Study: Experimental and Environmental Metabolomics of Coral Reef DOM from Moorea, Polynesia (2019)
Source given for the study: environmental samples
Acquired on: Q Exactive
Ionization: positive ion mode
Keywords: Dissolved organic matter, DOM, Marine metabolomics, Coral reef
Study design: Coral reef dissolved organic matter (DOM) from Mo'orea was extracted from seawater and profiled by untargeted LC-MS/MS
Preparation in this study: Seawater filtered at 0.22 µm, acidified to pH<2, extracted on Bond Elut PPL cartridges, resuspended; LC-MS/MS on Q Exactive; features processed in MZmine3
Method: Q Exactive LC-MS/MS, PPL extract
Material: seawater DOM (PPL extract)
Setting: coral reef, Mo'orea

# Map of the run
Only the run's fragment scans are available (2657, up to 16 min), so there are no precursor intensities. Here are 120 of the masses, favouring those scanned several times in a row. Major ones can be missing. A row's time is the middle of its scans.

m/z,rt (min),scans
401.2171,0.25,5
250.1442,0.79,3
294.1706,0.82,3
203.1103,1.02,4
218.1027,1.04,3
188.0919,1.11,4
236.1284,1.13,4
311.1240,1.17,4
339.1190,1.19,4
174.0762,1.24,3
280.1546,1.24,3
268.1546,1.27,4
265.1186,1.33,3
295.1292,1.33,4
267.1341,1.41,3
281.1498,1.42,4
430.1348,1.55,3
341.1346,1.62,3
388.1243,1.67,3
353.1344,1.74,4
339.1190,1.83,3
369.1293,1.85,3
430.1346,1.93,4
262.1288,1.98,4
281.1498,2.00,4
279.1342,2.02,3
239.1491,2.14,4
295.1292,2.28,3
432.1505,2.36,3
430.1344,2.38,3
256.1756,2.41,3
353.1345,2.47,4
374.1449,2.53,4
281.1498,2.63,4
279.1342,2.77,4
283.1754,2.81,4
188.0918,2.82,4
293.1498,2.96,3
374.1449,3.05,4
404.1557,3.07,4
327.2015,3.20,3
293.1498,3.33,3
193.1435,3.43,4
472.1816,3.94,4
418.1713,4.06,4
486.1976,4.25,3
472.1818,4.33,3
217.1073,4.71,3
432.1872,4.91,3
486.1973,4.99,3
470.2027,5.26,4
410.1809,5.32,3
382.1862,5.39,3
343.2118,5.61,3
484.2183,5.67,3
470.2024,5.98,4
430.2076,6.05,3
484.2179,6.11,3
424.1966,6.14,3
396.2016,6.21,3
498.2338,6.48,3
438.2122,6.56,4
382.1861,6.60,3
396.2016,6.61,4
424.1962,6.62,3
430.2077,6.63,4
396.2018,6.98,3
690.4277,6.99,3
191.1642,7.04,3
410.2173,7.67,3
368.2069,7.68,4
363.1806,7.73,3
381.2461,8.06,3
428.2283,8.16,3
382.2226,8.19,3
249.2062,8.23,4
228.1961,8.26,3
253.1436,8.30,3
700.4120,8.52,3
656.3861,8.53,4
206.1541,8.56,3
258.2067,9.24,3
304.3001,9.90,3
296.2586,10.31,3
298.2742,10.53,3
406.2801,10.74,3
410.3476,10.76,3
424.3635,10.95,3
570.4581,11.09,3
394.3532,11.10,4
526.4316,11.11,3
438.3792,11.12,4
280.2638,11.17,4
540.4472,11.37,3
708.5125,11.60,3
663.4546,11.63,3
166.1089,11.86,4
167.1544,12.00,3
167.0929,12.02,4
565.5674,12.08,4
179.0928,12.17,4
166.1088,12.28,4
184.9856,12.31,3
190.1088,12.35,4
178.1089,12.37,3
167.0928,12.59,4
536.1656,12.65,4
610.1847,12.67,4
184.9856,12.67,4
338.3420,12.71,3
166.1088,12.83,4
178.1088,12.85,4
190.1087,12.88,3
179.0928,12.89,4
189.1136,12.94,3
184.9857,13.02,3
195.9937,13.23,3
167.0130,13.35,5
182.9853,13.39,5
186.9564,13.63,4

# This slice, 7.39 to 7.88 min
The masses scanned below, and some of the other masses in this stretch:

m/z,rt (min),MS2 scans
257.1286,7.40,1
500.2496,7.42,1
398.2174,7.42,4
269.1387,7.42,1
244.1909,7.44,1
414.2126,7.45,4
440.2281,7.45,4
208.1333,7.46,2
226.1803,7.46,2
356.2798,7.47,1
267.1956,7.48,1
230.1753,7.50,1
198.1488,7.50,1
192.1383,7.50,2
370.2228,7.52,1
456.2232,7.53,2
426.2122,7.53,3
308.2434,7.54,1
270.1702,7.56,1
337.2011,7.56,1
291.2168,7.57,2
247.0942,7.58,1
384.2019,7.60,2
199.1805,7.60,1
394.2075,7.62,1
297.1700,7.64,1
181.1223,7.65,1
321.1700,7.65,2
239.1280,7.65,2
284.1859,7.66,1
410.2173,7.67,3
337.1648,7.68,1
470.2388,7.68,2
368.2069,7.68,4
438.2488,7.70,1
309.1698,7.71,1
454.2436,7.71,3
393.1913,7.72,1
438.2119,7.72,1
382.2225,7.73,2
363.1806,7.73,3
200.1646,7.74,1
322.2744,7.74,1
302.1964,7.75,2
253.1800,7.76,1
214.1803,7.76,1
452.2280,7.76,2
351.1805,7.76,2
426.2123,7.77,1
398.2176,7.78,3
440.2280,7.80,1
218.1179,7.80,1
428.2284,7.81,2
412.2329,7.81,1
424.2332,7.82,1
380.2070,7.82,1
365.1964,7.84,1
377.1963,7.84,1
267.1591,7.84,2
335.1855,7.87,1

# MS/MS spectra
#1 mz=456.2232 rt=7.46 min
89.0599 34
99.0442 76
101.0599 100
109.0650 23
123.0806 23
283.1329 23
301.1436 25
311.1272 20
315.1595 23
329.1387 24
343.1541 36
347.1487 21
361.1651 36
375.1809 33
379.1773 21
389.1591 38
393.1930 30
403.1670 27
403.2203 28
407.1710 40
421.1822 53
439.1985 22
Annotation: The ion is C22H34NO9+. Confidence 0.99.
Peak formulas, by exact mass: 407.1710 C21H27O8+; 403.2203 C19H33NO8+•; 389.1591 C21H25O7+; 375.1809 C21H27O6+; 361.1651 C20H25O6+; 347.1487 C19H23O6+; 343.1541 C20H23O5+; 329.1387 C19H21O5+; 315.1595 C19H23O4+; 311.1272 C19H19O4+; 123.0806 C8H11O+; 109.0650 C7H9O+; 101.0599 C5H9O2+; 99.0442 C5H7O2+; 89.0599 C4H9O2+

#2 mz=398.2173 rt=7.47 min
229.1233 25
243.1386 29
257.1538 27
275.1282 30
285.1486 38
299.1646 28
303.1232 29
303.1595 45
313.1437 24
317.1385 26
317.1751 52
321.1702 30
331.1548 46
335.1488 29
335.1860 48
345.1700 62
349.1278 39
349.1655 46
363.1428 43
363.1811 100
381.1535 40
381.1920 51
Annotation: Ion C20H32NO7+, likely [M+NH4]+ of C20H28O7; structure open. Confidence 0.96.
Peak formulas, by exact mass: 381.1920 C20H29O7+ loss of NH3; 363.1811 C20H27O6+ loss of H2O + NH3; 349.1655 C19H25O6+; 345.1700 C20H25O5+ loss of 2 H2O + NH3; 335.1860 C19H27O5+ loss of CH5NO2; 335.1488 C18H23O6+; 331.1548 C19H23O5+; 321.1702 C18H25O5+ loss of C2H7NO2; 317.1751 C19H25O4+; 317.1385 C18H21O5+; 313.1437 C19H21O4+; 303.1595 C18H23O4+; 303.1232 C17H19O5+; 299.1646 C19H23O3+; 285.1486 C18H21O3+; 257.1538 C17H21O2+

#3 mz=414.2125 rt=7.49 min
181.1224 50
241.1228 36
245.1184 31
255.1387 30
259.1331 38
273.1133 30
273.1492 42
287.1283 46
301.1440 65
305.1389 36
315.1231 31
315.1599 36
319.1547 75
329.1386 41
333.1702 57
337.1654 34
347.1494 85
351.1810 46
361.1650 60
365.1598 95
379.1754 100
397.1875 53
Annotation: Ion C20H32NO8+, likely [M+NH4]+ of C20H28O8; structure open. Confidence 0.97.
Peak formulas, by exact mass: 379.1754 C20H27O7+ loss of H2O + NH3; 365.1598 C19H25O7+; 361.1650 C20H25O6+ loss of 2 H2O + NH3; 351.1810 C19H27O6+ loss of CH5NO2; 347.1494 C19H23O6+; 337.1654 C18H25O6+ loss of C2H7NO2; 333.1702 C19H25O5+; 329.1386 C19H21O5+; 319.1547 C18H23O5+; 315.1599 C19H23O4+; 315.1231 C18H19O5+; 305.1389 C17H21O5+; 301.1440 C18H21O4+; 287.1283 C17H19O4+; 273.1492 C17H21O3+; 255.1387 C17H19O2+; 181.1224 C11H17O2+

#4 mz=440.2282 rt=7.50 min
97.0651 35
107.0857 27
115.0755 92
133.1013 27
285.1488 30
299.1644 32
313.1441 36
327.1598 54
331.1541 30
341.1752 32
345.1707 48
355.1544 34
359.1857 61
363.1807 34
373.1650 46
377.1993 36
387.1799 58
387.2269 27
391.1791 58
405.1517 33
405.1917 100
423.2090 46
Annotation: Ion C22H34NO8+, likely [M+NH4]+ of C22H30O8; structure open. Confidence 0.97.
Peak formulas, by exact mass: 405.1917 C22H29O7+ loss of H2O + NH3; 387.1799 C22H27O6+ loss of 2 H2O + NH3; 373.1650 C21H25O6+; 363.1807 C20H27O6+ loss of C2H7NO2; 359.1857 C21H27O5+; 355.1544 C21H23O5+; 345.1707 C20H25O5+; 341.1752 C21H25O4+; 331.1541 C19H23O5+; 327.1598 C20H23O4+; 313.1441 C19H21O4+; 299.1644 C19H23O3+; 133.1013 C10H13+; 115.0755 C6H11O2+; 107.0857 C8H11+; 97.0651 C6H9O+

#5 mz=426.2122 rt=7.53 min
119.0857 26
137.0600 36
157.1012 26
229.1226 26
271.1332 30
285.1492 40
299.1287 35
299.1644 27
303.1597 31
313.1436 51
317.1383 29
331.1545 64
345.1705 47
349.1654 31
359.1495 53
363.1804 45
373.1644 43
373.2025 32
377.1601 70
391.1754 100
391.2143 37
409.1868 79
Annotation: Ion C21H32NO8+, likely [M+NH4]+ of C21H28O8; structure open. Confidence 0.98.
Peak formulas, by exact mass: 409.1868 C21H29O8+ loss of NH3; 391.1754 C21H27O7+ loss of H2O + NH3; 377.1601 C20H25O7+; 373.1644 C21H25O6+ loss of 2 H2O + NH3; 363.1804 C20H27O6+ loss of CH5NO2; 359.1495 C20H23O6+; 349.1654 C19H25O6+ loss of C2H7NO2; 345.1705 C20H25O5+; 331.1545 C19H23O5+; 317.1383 C18H21O5+; 313.1436 C19H21O4+; 303.1597 C18H23O4+; 299.1644 C19H23O3+; 299.1287 C18H19O4+; 285.1492 C18H21O3+; 229.1226 C15H17O2+; 157.1012 C12H13+; 137.0600 C8H9O2+; 119.0857 C9H11+

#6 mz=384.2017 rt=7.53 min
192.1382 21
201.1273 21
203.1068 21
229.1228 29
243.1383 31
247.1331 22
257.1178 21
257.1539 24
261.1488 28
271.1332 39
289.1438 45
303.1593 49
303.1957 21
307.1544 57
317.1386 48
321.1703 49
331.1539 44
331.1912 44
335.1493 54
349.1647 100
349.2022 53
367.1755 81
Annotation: The ion is C19H30NO7+. Confidence 1.00.
Peak formulas, by exact mass: 367.1755 C19H27O7+ loss of NH3; 349.1647 C19H25O6+ loss of H2O + NH3; 335.1493 C18H23O6+; 331.1539 C19H23O5+ loss of 2 H2O + NH3; 321.1703 C18H25O5+ loss of CH5NO2; 317.1386 C18H21O5+; 307.1544 C17H23O5+ loss of C2H7NO2; 303.1593 C18H23O4+; 289.1438 C17H21O4+; 271.1332 C17H19O3+; 261.1488 C16H21O3+; 257.1539 C17H21O2+; 257.1178 C16H17O3+; 247.1331 C15H19O3+; 243.1383 C16H19O2+; 203.1068 C13H15O2+; 201.1273 C14H17O+; 192.1382 C12H18NO+

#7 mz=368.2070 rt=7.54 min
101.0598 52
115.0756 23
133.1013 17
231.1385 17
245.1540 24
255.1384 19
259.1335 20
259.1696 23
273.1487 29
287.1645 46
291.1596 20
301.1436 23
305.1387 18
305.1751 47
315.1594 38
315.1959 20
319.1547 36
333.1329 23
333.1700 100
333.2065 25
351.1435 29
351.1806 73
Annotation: Ion C19H30NO6+, likely [M+NH4]+ of C19H26O6; structure open. Confidence 0.98.
Peak formulas, by exact mass: 351.1806 C19H27O6+ loss of NH3; 333.1700 C19H25O5+ loss of H2O + NH3; 319.1547 C18H23O5+; 315.1594 C19H23O4+ loss of 2 H2O + NH3; 305.1751 C18H25O4+ loss of CH5NO2; 305.1387 C17H21O5+; 301.1436 C18H21O4+; 291.1596 C17H23O4+ loss of C2H7NO2; 287.1645 C18H23O3+; 273.1487 C17H21O3+; 259.1696 C17H23O2+; 259.1335 C16H19O3+; 255.1384 C17H19O2+; 245.1540 C16H21O2+; 231.1385 C15H19O2+; 133.1013 C10H13+; 115.0756 C6H11O2+; 101.0598 C5H9O2+

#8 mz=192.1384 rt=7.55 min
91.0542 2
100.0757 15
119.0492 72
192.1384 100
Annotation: Best structure, with high confidence: DEET, CCN(CC)C(=O)c1cccc(C)c1 (C12H17NO, [M+H]+). Confidence 0.94. Class: Benzene and substituted derivatives.
Chance of each structure for C12H17NO [M+H]+: DEET, CCN(CC)C(=O)c1cccc(C)c1: 0.94; none of these: 0.06
Peak formulas, by exact mass: 192.1384 C12H18NO+ (precursor); 119.0492 C8H7O+ (*C(=O)c1cccc(C)c1); 100.0757 C5H10NO+ (*C(=O)N(CC)CC)

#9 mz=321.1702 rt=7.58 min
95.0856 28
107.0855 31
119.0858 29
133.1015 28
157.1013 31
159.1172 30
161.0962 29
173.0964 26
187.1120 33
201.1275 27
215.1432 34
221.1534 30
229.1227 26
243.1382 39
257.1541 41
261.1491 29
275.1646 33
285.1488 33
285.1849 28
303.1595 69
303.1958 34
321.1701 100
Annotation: The ion is C18H25O5+. Confidence 1.00.
Peak formulas, by exact mass: 321.1701 C18H25O5+ (precursor); 303.1595 C18H23O4+ loss of H2O; 285.1488 C18H21O3+ loss of 2 H2O; 275.1646 C17H23O3+ loss of CH2O2; 261.1491 C16H21O3+ loss of C2H4O2; 257.1541 C17H21O2+ loss of CH2O2 + H2O; 243.1382 C16H19O2+ loss of C2H6O3; 229.1227 C15H17O2+ loss of C3H8O3; 221.1534 C14H21O2+; 215.1432 C15H19O+; 201.1275 C14H17O+; 187.1120 C13H15O+; 173.0964 C12H13O+; 161.0962 C11H13O+; 159.1172 C12H15+; 157.1013 C12H13+; 133.1015 C10H13+; 119.0858 C9H11+; 107.0855 C8H11+; 95.0856 C7H11+

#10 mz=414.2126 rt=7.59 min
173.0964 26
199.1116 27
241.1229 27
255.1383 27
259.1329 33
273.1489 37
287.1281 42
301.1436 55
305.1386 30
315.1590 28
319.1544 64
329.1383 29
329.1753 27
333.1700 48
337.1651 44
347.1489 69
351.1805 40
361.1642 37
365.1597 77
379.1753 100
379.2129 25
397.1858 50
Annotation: Ion C20H32NO8+, likely [M+NH4]+ of C20H28O8; structure open. Confidence 0.98.
Peak formulas, by exact mass: 397.1858 C20H29O8+ loss of NH3; 379.1753 C20H27O7+ loss of H2O + NH3; 365.1597 C19H25O7+; 361.1642 C20H25O6+ loss of 2 H2O + NH3; 351.1805 C19H27O6+ loss of CH5NO2; 347.1489 C19H23O6+; 337.1651 C18H25O6+ loss of C2H7NO2; 333.1700 C19H25O5+; 329.1383 C19H21O5+; 319.1544 C18H23O5+; 315.1590 C19H23O4+; 305.1386 C17H21O5+; 301.1436 C18H21O4+; 287.1281 C17H19O4+; 273.1489 C17H21O3+; 255.1383 C17H19O2+; 199.1116 C14H15O+; 173.0964 C12H13O+

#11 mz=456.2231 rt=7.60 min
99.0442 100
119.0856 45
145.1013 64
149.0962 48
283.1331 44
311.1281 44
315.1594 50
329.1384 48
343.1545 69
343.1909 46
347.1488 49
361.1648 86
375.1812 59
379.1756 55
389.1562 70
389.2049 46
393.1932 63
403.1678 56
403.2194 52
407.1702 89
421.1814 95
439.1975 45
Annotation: The ion is C22H34NO9+. Confidence 1.00.
Peak formulas, by exact mass: 439.1975 C22H31O9+ loss of NH3; 407.1702 C21H27O8+; 403.2194 C19H33NO8+•; 389.2049 C18H31NO8+•; 379.1756 C20H27O7+ loss of C2H7NO2; 375.1812 C21H27O6+; 361.1648 C20H25O6+; 347.1488 C19H23O6+; 343.1909 C21H27O4+; 343.1545 C20H23O5+; 329.1384 C19H21O5+; 315.1594 C19H23O4+; 311.1281 C19H19O4+; 149.0962 C10H13O+; 145.1013 C11H13+; 119.0856 C9H11+; 99.0442 C5H7O2+

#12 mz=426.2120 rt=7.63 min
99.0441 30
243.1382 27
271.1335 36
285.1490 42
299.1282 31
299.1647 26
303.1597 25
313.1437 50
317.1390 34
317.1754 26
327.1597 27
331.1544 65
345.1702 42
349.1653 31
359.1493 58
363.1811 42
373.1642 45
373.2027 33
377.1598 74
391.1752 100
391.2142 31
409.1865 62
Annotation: Ion C21H32NO8+, likely [M+NH4]+ of C21H28O8; structure open. Confidence 0.91.
Peak formulas, by exact mass: 409.1865 C21H29O8+ loss of NH3; 391.1752 C21H27O7+ loss of H2O + NH3; 377.1598 C20H25O7+; 373.1642 C21H25O6+ loss of 2 H2O + NH3; 363.1811 C20H27O6+ loss of CH5NO2; 359.1493 C20H23O6+; 349.1653 C19H25O6+ loss of C2H7NO2; 345.1702 C20H25O5+; 331.1544 C19H23O5+; 327.1597 C20H23O4+; 317.1754 C19H25O4+; 317.1390 C18H21O5+; 313.1437 C19H21O4+; 303.1597 C18H23O4+; 299.1647 C19H23O3+; 299.1282 C18H19O4+; 285.1490 C18H21O3+; 243.1382 C16H19O2+; 99.0441 C5H7O2+

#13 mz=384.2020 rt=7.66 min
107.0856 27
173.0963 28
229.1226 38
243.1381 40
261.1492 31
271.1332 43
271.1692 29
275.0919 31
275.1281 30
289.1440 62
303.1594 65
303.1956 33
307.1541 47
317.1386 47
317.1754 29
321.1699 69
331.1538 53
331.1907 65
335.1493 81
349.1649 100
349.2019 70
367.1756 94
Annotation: Ion C19H30NO7+, likely [M+NH4]+ of C19H26O7; structure open. Confidence 0.98.
Peak formulas, by exact mass: 367.1756 C19H27O7+ loss of NH3; 349.1649 C19H25O6+ loss of H2O + NH3; 335.1493 C18H23O6+; 331.1538 C19H23O5+ loss of 2 H2O + NH3; 321.1699 C18H25O5+ loss of CH5NO2; 317.1386 C18H21O5+; 307.1541 C17H23O5+ loss of C2H7NO2; 303.1594 C18H23O4+; 289.1440 C17H21O4+; 275.1281 C16H19O4+; 271.1692 C18H23O2+; 271.1332 C17H19O3+; 261.1492 C16H21O3+; 243.1381 C16H19O2+; 173.0963 C12H13O+; 107.0856 C8H11+

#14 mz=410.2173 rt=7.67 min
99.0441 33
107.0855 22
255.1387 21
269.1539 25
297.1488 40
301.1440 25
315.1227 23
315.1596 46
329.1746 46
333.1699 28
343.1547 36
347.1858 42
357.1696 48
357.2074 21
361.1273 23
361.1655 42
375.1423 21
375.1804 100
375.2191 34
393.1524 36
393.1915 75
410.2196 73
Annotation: Ion C21H32NO7+, likely [M+NH4]+ of C21H28O7; structure open. Confidence 0.96.
Peak formulas, by exact mass: 410.2196 C21H32NO7+ (precursor); 393.1915 C21H29O7+ loss of NH3; 375.1804 C21H27O6+ loss of H2O + NH3; 361.1655 C20H25O6+; 357.1696 C21H25O5+ loss of 2 H2O + NH3; 347.1858 C20H27O5+ loss of CH5NO2; 343.1547 C20H23O5+; 333.1699 C19H25O5+ loss of C2H7NO2; 329.1746 C20H25O4+; 315.1596 C19H23O4+; 315.1227 C18H19O5+; 301.1440 C18H21O4+; 297.1488 C19H21O3+; 269.1539 C18H21O2+; 107.0855 C8H11+; 99.0441 C5H7O2+

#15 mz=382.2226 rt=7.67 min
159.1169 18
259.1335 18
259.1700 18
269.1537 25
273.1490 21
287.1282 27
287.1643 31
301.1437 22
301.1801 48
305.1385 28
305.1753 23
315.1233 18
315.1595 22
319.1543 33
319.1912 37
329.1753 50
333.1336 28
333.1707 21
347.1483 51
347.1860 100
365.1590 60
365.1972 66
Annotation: Ion C20H32NO6+, likely [M+NH4]+ of C20H28O6; structure open. Confidence 0.95.
Peak formulas, by exact mass: 365.1972 C20H29O6+ loss of NH3; 347.1860 C20H27O5+ loss of H2O + NH3; 333.1707 C19H25O5+; 329.1753 C20H25O4+ loss of 2 H2O + NH3; 319.1912 C19H27O4+ loss of CH5NO2; 319.1543 C18H23O5+; 315.1595 C19H23O4+; 305.1753 C18H25O4+ loss of C2H7NO2; 305.1385 C17H21O5+; 301.1801 C19H25O3+; 301.1437 C18H21O4+; 287.1643 C18H23O3+; 287.1282 C17H19O4+; 273.1490 C17H21O3+; 269.1537 C18H21O2+; 259.1700 C17H23O2+; 159.1169 C12H15+

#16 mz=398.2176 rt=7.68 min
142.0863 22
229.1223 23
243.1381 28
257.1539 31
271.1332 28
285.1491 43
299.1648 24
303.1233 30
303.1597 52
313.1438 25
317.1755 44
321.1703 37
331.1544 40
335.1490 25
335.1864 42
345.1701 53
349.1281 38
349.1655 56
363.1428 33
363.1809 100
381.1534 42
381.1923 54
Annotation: The ion is C20H32NO7+. Confidence 1.00.
Peak formulas, by exact mass: 381.1923 C20H29O7+ loss of NH3; 363.1809 C20H27O6+ loss of H2O + NH3; 349.1655 C19H25O6+; 345.1701 C20H25O5+ loss of 2 H2O + NH3; 335.1864 C19H27O5+ loss of CH5NO2; 335.1490 C18H23O6+; 331.1544 C19H23O5+; 321.1703 C18H25O5+ loss of C2H7NO2; 317.1755 C19H25O4+; 313.1438 C19H21O4+; 303.1597 C18H23O4+; 303.1233 C17H19O5+; 299.1648 C19H23O3+; 285.1491 C18H21O3+; 271.1332 C17H19O3+; 257.1539 C17H21O2+

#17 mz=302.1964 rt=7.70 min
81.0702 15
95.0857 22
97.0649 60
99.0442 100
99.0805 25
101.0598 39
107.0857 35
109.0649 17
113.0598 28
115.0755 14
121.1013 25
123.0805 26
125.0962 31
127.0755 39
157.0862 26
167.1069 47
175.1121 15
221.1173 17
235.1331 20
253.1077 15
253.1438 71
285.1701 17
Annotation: The ion is C15H28NO5+. Confidence 1.00.
Peak formulas, by exact mass: 285.1701 C15H25O5+ loss of NH3; 253.1438 C14H21O4+; 235.1331 C14H19O3+; 221.1173 C13H17O3+; 175.1121 C12H15O+; 167.1069 C10H15O2+; 157.0862 C8H13O3+; 127.0755 C7H11O2+; 125.0962 C8H13O+; 123.0805 C8H11O+; 121.1013 C9H13+; 115.0755 C6H11O2+; 113.0598 C6H9O2+; 109.0649 C7H9O+; 107.0857 C8H11+; 101.0598 C5H9O2+; 99.0805 C6H11O+; 99.0442 C5H7O2+; 97.0649 C6H9O+; 95.0857 C7H11+; 81.0702 C6H9+

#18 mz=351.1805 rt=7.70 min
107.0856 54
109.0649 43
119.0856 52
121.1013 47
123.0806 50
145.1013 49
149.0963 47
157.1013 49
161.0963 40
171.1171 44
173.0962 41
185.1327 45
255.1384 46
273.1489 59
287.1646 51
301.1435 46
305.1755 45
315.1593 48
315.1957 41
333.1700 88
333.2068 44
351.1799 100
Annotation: Comes out with scan 7, and the two masses fit one molecule, C19H26O6, as [M+NH4]+ there and [M+H]+ here. So this ion is probably C19H27O6+.
Peak formulas, by exact mass: 351.1799 C19H27O6+ (precursor); 333.1700 C19H25O5+ loss of H2O; 315.1593 C19H23O4+ loss of 2 H2O; 305.1755 C18H25O4+ loss of CH2O2; 301.1435 C18H21O4+; 287.1646 C18H23O3+ loss of CH2O2 + H2O; 273.1489 C17H21O3+ loss of C2H6O3; 255.1384 C17H19O2+; 185.1327 C14H17+; 173.0962 C12H13O+; 171.1171 C13H15+; 161.0963 C11H13O+; 157.1013 C12H13+; 149.0963 C10H13O+; 145.1013 C11H13+; 123.0806 C8H11O+; 121.1013 C9H13+; 119.0856 C9H11+; 109.0649 C7H9O+; 107.0856 C8H11+

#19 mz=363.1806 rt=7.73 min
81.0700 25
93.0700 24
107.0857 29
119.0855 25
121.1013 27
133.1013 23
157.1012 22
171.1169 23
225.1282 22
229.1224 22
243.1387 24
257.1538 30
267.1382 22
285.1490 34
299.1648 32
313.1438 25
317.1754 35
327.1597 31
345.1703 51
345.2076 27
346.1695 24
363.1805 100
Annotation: The ion is C20H27O6+. Confidence 1.00.
Peak formulas, by exact mass: 363.1805 C20H27O6+ (precursor); 345.1703 C20H25O5+ loss of H2O; 327.1597 C20H23O4+ loss of 2 H2O; 317.1754 C19H25O4+ loss of CH2O2; 313.1438 C19H21O4+; 299.1648 C19H23O3+ loss of CH2O2 + H2O; 285.1490 C18H21O3+ loss of C2H6O3; 267.1382 C18H19O2+; 257.1538 C17H21O2+; 243.1387 C16H19O2+; 229.1224 C15H17O2+; 225.1282 C16H17O+; 171.1169 C13H15+; 157.1012 C12H13+; 133.1013 C10H13+; 121.1013 C9H13+; 119.0855 C9H11+; 107.0857 C8H11+; 93.0700 C7H9+; 81.0700 C6H9+

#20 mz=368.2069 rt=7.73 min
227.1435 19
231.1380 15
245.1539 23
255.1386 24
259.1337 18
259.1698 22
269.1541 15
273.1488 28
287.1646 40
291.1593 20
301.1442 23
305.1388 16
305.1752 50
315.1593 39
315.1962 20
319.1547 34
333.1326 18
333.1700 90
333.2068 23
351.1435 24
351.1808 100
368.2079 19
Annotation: Ion C19H30NO6+, likely [M+NH4]+ of C19H26O6; structure open. Confidence 0.96.
Peak formulas, by exact mass: 368.2079 C19H30NO6+ (precursor); 351.1808 C19H27O6+ loss of NH3; 333.1700 C19H25O5+ loss of H2O + NH3; 319.1547 C18H23O5+; 315.1593 C19H23O4+ loss of 2 H2O + NH3; 305.1752 C18H25O4+ loss of CH5NO2; 305.1388 C17H21O5+; 301.1442 C18H21O4+; 291.1593 C17H23O4+ loss of C2H7NO2; 287.1646 C18H23O3+; 273.1488 C17H21O3+; 269.1541 C18H21O2+; 259.1698 C17H23O2+; 259.1337 C16H19O3+; 255.1386 C17H19O2+; 245.1539 C16H21O2+; 231.1380 C15H19O2+; 227.1435 C16H19O+

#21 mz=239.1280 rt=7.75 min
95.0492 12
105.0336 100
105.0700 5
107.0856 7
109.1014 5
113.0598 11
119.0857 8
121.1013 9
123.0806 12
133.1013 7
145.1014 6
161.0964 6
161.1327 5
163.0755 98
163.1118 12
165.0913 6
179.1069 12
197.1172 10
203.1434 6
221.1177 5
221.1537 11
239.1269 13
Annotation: Ion C13H19O4+, likely [M+H]+ of C13H18O4; structure open. Confidence 0.94. Class: Benzene and substituted derivatives.
Peak formulas, by exact mass: 239.1269 C13H19O4+ (precursor); 221.1177 C13H17O3+ loss of H2O; 197.1172 C11H17O3+ loss of C2H2O; 179.1069 C11H15O2+ loss of C2H4O2; 165.0913 C10H13O2+ loss of C3H6O2; 163.1118 C11H15O+ loss of C2H4O3; 163.0755 C10H11O2+ loss of C3H8O2; 161.1327 C12H17+ loss of CH2O4; 161.0964 C11H13O+ loss of C2H6O3; 145.1014 C11H13+ loss of C2H6O4; 133.1013 C10H13+; 123.0806 C8H11O+; 121.1013 C9H13+; 119.0857 C9H11+; 113.0598 C6H9O2+; 109.1014 C8H13+; 107.0856 C8H11+; 105.0700 C8H9+; 105.0336 C7H5O+; 95.0492 C6H7O+

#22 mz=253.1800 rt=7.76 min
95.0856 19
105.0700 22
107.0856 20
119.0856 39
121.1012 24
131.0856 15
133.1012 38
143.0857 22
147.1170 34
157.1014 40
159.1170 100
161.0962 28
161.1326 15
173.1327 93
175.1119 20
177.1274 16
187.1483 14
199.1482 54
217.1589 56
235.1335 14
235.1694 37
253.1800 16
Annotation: Ion C15H25O3+, likely [M+H]+ of C15H24O3; structure open. Confidence 0.84.
Peak formulas, by exact mass: 253.1800 C15H25O3+ (precursor); 235.1694 C15H23O2+ loss of H2O; 217.1589 C15H21O+ loss of 2 H2O; 199.1482 C15H19+ loss of 3 H2O; 187.1483 C14H19+; 177.1274 C12H17O+ loss of C3H8O2; 175.1119 C12H15O+; 173.1327 C13H17+; 161.1326 C12H17+ loss of C3H8O3; 159.1170 C12H15+; 157.1014 C12H13+; 147.1170 C11H15+; 133.1012 C10H13+; 131.0856 C10H11+; 121.1012 C9H13+; 119.0856 C9H11+; 107.0856 C8H11+; 105.0700 C8H9+; 95.0856 C7H11+

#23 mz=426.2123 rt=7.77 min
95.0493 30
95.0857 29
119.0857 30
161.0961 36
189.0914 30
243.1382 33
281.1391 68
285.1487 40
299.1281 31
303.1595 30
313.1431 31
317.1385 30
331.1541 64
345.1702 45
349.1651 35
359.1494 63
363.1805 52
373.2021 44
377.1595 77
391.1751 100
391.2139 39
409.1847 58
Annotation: Ion C21H32NO8+, likely [M+NH4]+ of C21H28O8; structure open. Confidence 0.95.
Peak formulas, by exact mass: 391.1751 C21H27O7+ loss of H2O + NH3; 377.1595 C20H25O7+; 363.1805 C20H27O6+ loss of CH5NO2; 359.1494 C20H23O6+; 349.1651 C19H25O6+ loss of C2H7NO2; 345.1702 C20H25O5+; 331.1541 C19H23O5+; 317.1385 C18H21O5+; 313.1431 C19H21O4+; 303.1595 C18H23O4+; 299.1281 C18H19O4+; 285.1487 C18H21O3+; 281.1391 C15H21O5+; 243.1382 C16H19O2+; 189.0914 C12H13O2+; 161.0961 C11H13O+; 119.0857 C9H11+; 95.0857 C7H11+; 95.0493 C6H7O+

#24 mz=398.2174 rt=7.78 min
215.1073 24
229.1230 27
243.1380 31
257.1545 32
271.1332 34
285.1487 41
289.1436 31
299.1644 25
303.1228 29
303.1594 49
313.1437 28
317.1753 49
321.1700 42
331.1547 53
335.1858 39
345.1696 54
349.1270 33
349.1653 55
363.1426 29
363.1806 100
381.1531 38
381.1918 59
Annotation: Ion C20H32NO7+, likely [M+NH4]+ of C20H28O7; structure open. Confidence 0.98.
Peak formulas, by exact mass: 381.1918 C20H29O7+ loss of NH3; 363.1806 C20H27O6+ loss of H2O + NH3; 349.1653 C19H25O6+; 345.1696 C20H25O5+ loss of 2 H2O + NH3; 335.1858 C19H27O5+ loss of CH5NO2; 331.1547 C19H23O5+; 321.1700 C18H25O5+ loss of C2H7NO2; 317.1753 C19H25O4+; 313.1437 C19H21O4+; 303.1594 C18H23O4+; 303.1228 C17H19O5+; 299.1644 C19H23O3+; 289.1436 C17H21O4+; 285.1487 C18H21O3+; 271.1332 C17H19O3+; 257.1545 C17H21O2+; 215.1073 C14H15O2+

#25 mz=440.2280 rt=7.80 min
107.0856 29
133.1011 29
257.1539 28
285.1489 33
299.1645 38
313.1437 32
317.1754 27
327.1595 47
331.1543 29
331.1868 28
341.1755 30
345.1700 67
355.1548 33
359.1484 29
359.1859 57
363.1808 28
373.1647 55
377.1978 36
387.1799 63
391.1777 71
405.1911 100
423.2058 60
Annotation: Ion C22H34NO8+, likely [M+NH4]+ of C22H30O8; structure open. Confidence 0.96.
Peak formulas, by exact mass: 405.1911 C22H29O7+ loss of H2O + NH3; 387.1799 C22H27O6+ loss of 2 H2O + NH3; 373.1647 C21H25O6+; 363.1808 C20H27O6+ loss of C2H7NO2; 359.1859 C21H27O5+; 359.1484 C20H23O6+; 355.1548 C21H23O5+; 345.1700 C20H25O5+; 341.1755 C21H25O4+; 331.1543 C19H23O5+; 327.1595 C20H23O4+; 317.1754 C19H25O4+; 313.1437 C19H21O4+; 299.1645 C19H23O3+; 257.1539 C17H21O2+; 133.1011 C10H13+; 107.0856 C8H11+

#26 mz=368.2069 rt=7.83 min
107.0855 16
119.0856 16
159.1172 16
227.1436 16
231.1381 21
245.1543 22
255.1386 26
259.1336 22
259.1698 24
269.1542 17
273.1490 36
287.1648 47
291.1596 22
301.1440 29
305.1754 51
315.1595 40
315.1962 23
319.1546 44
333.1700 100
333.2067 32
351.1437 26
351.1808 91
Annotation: Ion C19H30NO6+, likely [M+NH4]+ of C19H26O6; structure open. Confidence 0.98.
Peak formulas, by exact mass: 351.1808 C19H27O6+ loss of NH3; 333.1700 C19H25O5+ loss of H2O + NH3; 319.1546 C18H23O5+; 315.1595 C19H23O4+ loss of 2 H2O + NH3; 305.1754 C18H25O4+ loss of CH5NO2; 301.1440 C18H21O4+; 291.1596 C17H23O4+ loss of C2H7NO2; 287.1648 C18H23O3+; 273.1490 C17H21O3+; 269.1542 C18H21O2+; 259.1698 C17H23O2+; 259.1336 C16H19O3+; 255.1386 C17H19O2+; 245.1543 C16H21O2+; 231.1381 C15H19O2+; 227.1436 C16H19O+; 159.1172 C12H15+; 119.0856 C9H11+; 107.0855 C8H11+

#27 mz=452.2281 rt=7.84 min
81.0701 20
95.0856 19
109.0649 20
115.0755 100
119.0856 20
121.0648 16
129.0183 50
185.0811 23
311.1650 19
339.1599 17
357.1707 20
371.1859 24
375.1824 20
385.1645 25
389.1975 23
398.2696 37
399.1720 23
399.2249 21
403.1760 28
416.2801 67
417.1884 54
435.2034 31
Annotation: The ion is C23H34NO8+. Confidence 0.95.
Peak formulas, by exact mass: 403.1760 C22H27O7+; 399.2249 C20H33NO7+•; 389.1975 C22H29O6+ loss of CH5NO2; 385.1645 C22H25O6+; 371.1859 C22H27O5+; 357.1707 C21H25O5+; 339.1599 C21H23O4+; 311.1650 C20H23O3+; 185.0811 C9H13O4+; 129.0183 C5H5O4+; 121.0648 C8H9O+; 119.0856 C9H11+; 115.0755 C6H11O2+; 109.0649 C7H9O+; 95.0856 C7H11+; 81.0701 C6H9+

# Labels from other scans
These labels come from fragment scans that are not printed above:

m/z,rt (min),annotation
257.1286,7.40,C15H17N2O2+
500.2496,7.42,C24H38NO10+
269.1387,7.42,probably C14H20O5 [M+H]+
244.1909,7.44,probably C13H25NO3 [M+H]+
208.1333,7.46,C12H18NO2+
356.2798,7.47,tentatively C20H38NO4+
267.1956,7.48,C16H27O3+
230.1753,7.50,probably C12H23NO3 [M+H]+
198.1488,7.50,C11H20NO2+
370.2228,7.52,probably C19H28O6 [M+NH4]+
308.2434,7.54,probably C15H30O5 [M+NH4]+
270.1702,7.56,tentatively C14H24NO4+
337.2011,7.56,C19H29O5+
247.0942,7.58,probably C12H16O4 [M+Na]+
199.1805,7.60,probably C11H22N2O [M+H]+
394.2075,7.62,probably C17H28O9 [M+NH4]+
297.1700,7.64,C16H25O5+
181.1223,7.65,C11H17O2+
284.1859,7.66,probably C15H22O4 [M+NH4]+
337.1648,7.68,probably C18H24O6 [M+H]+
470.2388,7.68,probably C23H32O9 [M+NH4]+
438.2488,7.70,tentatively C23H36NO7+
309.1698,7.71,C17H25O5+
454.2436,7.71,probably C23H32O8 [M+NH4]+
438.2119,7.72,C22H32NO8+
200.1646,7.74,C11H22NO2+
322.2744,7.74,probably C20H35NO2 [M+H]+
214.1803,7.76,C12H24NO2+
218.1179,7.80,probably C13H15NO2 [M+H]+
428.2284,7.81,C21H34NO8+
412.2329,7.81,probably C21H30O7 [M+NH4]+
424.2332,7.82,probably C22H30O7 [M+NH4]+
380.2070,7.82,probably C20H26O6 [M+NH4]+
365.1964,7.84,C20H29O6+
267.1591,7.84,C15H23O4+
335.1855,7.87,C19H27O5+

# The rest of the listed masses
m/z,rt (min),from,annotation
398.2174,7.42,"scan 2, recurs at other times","probably C20H28O7 [M+NH4]+ (perhaps background, or a peak's tail)"
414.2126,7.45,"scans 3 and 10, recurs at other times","probably C20H28O8 [M+NH4]+ (perhaps background, or a peak's tail)"
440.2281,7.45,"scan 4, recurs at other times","probably C22H30O8 [M+NH4]+ (perhaps background, or a peak's tail)"
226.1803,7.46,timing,probably [M+H-H2O]+ of the molecule that gives 244.1909 (C13H25NO3)
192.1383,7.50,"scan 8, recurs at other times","DEET, C12H17NO [M+H]+ (perhaps background, or a peak's tail)"
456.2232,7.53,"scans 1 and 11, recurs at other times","C22H34NO9+ (perhaps background, or a peak's tail)"
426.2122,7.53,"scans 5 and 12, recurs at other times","probably C21H28O8 [M+NH4]+ (perhaps background, or a peak's tail)"
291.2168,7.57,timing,probably [M+H]+ of the molecule that gives 308.2434 (C15H30O5)
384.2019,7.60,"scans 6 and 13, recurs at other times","probably C19H26O7 [M+NH4]+ (perhaps background, or a peak's tail)"
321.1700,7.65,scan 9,C18H25O5+
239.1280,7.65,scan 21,probably C13H18O4 [M+H]+
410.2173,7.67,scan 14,probably C21H28O7 [M+NH4]+
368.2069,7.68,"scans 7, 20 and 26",probably C19H26O6 [M+NH4]+
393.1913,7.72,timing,probably [M+H]+ of the molecule that gives 410.2173 (C21H28O7)
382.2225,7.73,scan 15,probably C20H28O6 [M+NH4]+
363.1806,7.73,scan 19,C20H27O6+
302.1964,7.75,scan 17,C15H28NO5+
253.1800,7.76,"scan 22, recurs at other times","probably C15H24O3 [M+H]+ (perhaps background, or a peak's tail)"
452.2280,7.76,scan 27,C23H34NO8+
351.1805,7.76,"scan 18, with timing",probably [M+H]+ of the molecule that gives 368.2069 (C19H26O6)
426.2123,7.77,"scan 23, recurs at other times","probably C21H28O8 [M+NH4]+ (perhaps background, or a peak's tail)"
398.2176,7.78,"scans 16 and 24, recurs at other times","probably C20H28O7 [M+NH4]+ (perhaps background, or a peak's tail)"
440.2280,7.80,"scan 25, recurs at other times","probably C22H30O8 [M+NH4]+ (perhaps background, or a peak's tail)"
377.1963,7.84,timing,probably [M+H-H2O]+ of the molecule that gives 412.2329 (C21H30O7)

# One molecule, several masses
- At 7.44 min, 2 masses probably come from one molecule, C13H25NO3: 244.1909 [M+H]+ and 226.1803 [M+H-H2O]+.
- At 7.54 min, 2 masses probably come from one molecule, C15H30O5: 308.2434 [M+NH4]+ and 291.2168 [M+H]+.
- At 7.67 min, 2 masses probably come from one molecule, C21H28O7: 410.2173 [M+NH4]+ and 393.1913 [M+H]+.
- At 7.68 min, 2 masses probably come from one molecule, C19H26O6: 368.2069 [M+NH4]+ and 351.1805 [M+H]+.
- At 7.81 min, 2 masses probably come from one molecule, C21H30O7: 412.2329 [M+NH4]+ and 377.1963 [M+H-H2O]+.